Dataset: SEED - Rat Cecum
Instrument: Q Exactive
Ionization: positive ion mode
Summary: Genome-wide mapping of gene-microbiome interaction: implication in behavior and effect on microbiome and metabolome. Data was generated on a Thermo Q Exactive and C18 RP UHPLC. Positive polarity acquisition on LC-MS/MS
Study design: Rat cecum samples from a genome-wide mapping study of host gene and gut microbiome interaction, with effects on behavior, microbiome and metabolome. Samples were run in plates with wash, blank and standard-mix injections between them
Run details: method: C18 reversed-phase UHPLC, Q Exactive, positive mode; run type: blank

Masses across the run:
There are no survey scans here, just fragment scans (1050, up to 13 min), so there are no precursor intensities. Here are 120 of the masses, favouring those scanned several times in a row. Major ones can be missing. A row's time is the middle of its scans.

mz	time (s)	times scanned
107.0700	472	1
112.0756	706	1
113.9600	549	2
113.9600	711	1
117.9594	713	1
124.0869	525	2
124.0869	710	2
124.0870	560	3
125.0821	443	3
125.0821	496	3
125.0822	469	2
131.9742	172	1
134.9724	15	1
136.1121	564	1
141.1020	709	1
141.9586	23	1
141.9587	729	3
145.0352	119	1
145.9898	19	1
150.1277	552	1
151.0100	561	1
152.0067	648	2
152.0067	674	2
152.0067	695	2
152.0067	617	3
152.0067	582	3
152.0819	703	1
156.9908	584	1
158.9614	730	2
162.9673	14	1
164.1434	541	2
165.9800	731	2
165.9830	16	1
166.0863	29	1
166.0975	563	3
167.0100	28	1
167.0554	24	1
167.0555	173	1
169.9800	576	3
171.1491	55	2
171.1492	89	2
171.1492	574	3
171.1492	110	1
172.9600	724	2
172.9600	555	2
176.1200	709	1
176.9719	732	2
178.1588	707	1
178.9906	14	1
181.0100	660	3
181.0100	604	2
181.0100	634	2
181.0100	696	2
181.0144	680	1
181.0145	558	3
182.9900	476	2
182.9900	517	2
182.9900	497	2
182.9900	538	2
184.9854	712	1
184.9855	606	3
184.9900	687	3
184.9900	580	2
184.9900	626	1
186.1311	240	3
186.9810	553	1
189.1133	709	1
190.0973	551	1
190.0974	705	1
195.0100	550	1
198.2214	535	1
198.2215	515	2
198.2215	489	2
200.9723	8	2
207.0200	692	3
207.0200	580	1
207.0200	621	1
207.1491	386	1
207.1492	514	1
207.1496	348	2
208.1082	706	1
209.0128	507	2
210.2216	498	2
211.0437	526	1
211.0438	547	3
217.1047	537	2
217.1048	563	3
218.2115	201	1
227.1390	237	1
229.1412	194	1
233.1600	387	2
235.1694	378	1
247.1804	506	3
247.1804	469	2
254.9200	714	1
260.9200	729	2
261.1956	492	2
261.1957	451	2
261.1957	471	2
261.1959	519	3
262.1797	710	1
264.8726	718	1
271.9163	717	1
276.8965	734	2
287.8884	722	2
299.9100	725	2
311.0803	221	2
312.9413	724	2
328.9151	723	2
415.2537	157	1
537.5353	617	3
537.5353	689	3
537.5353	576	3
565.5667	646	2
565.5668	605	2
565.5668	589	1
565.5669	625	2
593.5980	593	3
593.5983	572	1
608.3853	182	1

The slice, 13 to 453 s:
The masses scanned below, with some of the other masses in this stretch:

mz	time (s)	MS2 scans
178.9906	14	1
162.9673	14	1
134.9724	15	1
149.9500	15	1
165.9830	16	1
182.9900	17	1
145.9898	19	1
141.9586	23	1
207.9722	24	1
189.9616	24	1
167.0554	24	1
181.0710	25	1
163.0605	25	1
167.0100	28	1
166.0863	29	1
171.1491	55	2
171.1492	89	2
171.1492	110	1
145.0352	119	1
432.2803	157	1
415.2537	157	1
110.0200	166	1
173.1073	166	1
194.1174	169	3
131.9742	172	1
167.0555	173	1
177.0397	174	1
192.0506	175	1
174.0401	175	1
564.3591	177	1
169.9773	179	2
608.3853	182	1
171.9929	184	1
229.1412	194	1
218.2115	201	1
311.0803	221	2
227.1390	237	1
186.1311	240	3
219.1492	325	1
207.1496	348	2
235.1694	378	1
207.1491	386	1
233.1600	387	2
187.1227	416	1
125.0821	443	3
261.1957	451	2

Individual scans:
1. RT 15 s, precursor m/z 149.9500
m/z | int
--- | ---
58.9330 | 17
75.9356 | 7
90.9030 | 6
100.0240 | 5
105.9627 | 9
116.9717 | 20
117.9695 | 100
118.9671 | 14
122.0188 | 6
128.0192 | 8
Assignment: Reads as inorganic or metal-containing ion.

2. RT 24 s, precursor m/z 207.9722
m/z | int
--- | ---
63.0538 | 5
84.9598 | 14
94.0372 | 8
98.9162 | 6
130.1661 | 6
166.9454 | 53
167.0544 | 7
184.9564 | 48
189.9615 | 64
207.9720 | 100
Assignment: Reads as inorganic or metal-containing ion.

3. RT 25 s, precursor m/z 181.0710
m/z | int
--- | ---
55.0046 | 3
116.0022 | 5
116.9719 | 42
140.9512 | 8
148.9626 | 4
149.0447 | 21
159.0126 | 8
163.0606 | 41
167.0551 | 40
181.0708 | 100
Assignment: Tentative composition C6H13O6+. This ion alone may not settle the call.
Peak formulas, by exact mass: 181.0708 precursor; 167.0551 C5H11O6+ (CH2 lost); 163.0606 C6H11O5+ (H2O lost); 149.0447 C5H9O5+ (CH4O lost)

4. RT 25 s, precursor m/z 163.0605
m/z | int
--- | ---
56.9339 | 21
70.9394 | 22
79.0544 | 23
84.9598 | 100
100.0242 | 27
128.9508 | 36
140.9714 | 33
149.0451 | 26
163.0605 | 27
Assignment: Tentative composition C6H11O5+. This ion alone may not settle the call. Much of the strong signal is not assigned to this ion.

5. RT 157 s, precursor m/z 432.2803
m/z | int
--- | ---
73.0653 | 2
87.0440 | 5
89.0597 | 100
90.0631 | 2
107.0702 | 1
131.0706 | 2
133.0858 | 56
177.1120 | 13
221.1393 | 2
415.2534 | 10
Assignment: Likely Nonaethylene glycol, OCCOCCOCCOCCOCCOCCOCCOCCOCCO (C18H38O10, [M+NH4]+). Likely class: Organooxygen compounds.
Peak formulas, by exact mass: 415.2534 C18H39O10+ (NH3 lost); 177.1120 C8H17O4+; 133.0858 C6H13O3+; 89.0597 C4H9O2+; 87.0440 C4H7O2+
Chance of each structure for C18H38O10 [M+NH4]+: Nonaethylene glycol, OCCOCCOCCOCCOCCOCCOCCOCCOCCO, p=0.88; something else, p=0.12

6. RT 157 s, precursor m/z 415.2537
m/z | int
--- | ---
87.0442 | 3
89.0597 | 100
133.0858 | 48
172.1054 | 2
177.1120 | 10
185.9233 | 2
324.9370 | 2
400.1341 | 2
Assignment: Elutes with scan 5, and the two masses fit one molecule, C18H38O10, as [M+NH4]+ there and [M+H]+ here. C18H38O10, seen as [M+H]+; assigned to Nonaethylene glycol, OCCOCCOCCOCCOCCOCCOCCOCCOCCO. Likely class: Organooxygen compounds.
Peak formulas, by exact mass: 177.1120 C8H17O4+; 133.0858 C6H13O3+; 89.0597 C4H9O2+
Chance of each structure for C18H38O10 [M+H]+: Nonaethylene glycol, OCCOCCOCCOCCOCCOCCOCCOCCOCCO, p=0.92; something else, p=0.08

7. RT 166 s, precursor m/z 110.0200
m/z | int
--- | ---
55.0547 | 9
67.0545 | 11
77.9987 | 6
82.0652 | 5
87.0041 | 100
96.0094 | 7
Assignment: Reads as inorganic or metal-containing ion. This scan alone may not settle the call.

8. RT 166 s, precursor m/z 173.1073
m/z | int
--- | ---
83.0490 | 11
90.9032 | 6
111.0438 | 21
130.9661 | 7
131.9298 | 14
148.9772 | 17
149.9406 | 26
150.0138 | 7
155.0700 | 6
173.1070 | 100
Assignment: Reads as inorganic or metal-containing ion. This scan alone may not settle the call.

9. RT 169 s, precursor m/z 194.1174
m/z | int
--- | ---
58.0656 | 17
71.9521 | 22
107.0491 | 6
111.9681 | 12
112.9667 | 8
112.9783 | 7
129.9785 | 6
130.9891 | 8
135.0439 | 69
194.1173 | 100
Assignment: C11H16NO2+; most likely C11H16NO2 as [M]+. No structure assigned.
Peak formulas, by exact mass: 194.1173 precursor; 135.0439 C8H7O2+ (C3H9N lost); 107.0491 C7H7O+ (C4H9NO lost); 58.0656 C3H8N+
Chance of each structure for C11H16NO2 [M]+: (4-carboxyphenyl)methyl-trimethylazanium, C[N+](C)(C)Cc1ccc(C(=O)O)cc1, p=0.48; (3-carboxyphenyl)methyl-trimethylazanium, C[N+](C)(C)Cc1cccc(C(=O)O)c1, p=0.03; something else, p=0.49

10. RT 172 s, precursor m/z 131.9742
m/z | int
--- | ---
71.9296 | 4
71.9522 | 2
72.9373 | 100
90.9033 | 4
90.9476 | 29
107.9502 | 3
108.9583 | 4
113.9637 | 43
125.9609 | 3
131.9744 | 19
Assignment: Reads as inorganic or metal-containing ion.

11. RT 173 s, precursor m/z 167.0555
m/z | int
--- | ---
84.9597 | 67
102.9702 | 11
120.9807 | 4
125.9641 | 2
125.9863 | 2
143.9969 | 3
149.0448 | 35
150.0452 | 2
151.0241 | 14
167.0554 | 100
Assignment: Tentative composition C6H7N4O2+. This scan alone may not settle the call.

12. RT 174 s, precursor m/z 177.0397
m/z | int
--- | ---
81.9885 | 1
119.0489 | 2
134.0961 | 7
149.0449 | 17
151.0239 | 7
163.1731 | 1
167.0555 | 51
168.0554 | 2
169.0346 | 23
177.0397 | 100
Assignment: Reads as siloxane background ion.

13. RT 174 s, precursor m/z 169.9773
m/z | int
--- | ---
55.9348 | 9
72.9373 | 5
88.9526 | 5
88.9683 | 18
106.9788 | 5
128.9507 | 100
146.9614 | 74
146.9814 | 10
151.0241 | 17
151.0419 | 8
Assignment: Reads as inorganic or metal-containing ion.

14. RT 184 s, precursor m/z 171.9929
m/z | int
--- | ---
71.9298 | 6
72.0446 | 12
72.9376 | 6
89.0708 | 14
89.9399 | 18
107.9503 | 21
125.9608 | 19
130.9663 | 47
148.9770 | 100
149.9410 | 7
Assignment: Reads as inorganic or metal-containing ion.

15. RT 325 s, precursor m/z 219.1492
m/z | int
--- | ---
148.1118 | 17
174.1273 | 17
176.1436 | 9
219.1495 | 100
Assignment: C13H19N2O+; most likely C13H18N2O as [M+H]+. No structure assigned.
Peak formulas, by exact mass: 219.1495 precursor; 176.1436 C12H18N+ (HNCO lost); 174.1273 C12H16N+ (CH3NO lost); 148.1118 C10H14N+ (C3H5NO lost)

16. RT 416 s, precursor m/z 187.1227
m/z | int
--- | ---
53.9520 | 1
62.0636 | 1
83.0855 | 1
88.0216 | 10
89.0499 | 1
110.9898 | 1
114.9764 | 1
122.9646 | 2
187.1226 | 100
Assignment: Ion formula C12H15N2+; adduct and structure open. This scan alone may not settle the call.

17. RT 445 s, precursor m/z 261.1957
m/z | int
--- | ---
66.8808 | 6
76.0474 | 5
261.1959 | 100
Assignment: Tentative composition C16H25N2O+. This scan alone may not settle the call.

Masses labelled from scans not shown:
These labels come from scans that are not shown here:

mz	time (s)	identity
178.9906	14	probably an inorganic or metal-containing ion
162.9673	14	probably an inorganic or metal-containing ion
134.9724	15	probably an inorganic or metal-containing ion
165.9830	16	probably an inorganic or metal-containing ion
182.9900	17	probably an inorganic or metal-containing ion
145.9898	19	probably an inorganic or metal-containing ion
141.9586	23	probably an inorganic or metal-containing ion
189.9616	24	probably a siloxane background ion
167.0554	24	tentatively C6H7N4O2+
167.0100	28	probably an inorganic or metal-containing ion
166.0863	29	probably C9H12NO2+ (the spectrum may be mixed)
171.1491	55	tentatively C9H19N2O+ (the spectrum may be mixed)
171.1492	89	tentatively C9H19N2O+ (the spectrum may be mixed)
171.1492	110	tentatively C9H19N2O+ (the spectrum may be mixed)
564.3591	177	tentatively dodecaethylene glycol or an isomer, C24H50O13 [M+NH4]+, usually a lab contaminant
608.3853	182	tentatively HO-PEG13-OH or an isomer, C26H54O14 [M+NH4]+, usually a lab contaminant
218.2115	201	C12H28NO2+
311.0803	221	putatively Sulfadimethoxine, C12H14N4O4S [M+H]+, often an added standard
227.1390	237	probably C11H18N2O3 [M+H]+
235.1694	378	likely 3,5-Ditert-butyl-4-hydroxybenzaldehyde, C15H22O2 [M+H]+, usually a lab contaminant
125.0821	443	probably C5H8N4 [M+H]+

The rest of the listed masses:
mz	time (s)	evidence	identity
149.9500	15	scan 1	probably an inorganic or metal-containing ion
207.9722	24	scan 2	probably an inorganic or metal-containing ion
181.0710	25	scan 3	tentatively C6H13O6+
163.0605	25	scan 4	tentatively C6H11O5+ (the spectrum may be mixed)
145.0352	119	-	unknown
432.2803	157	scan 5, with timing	probably [M+NH4]+ of the molecule that gives 415.2537 (Nonaethylene glycol), usually a lab contaminant
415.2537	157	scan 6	Nonaethylene glycol, C18H38O10 [M+H]+, usually a lab contaminant
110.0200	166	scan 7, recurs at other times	probably an inorganic or metal-containing ion (perhaps background, or a peak's tail)
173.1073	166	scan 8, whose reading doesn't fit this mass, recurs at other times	unknown (perhaps background, or a peak's tail)
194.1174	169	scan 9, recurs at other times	probably C11H16NO2 [M]+ (perhaps background, or a peak's tail)
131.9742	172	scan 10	probably an inorganic or metal-containing ion
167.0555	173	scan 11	tentatively C6H7N4O2+
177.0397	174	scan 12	probably a siloxane background ion
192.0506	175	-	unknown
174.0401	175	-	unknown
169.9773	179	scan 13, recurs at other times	probably an inorganic or metal-containing ion (perhaps background, or a peak's tail)
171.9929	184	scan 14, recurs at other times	probably an inorganic or metal-containing ion (perhaps background, or a peak's tail)
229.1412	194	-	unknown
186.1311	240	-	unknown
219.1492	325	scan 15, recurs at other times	probably C13H18N2O [M+H]+ (perhaps background, or a peak's tail)
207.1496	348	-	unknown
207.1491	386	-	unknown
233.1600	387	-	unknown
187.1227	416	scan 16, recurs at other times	probably C12H15N2+ (perhaps background, or a peak's tail)
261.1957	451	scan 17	tentatively C16H25N2O+

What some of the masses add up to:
- At 157 s, 2 masses probably come from one molecule, Nonaethylene glycol (C18H38O10), usually a lab contaminant: 415.2537 [M+H]+ and 432.2803 [M+NH4]+.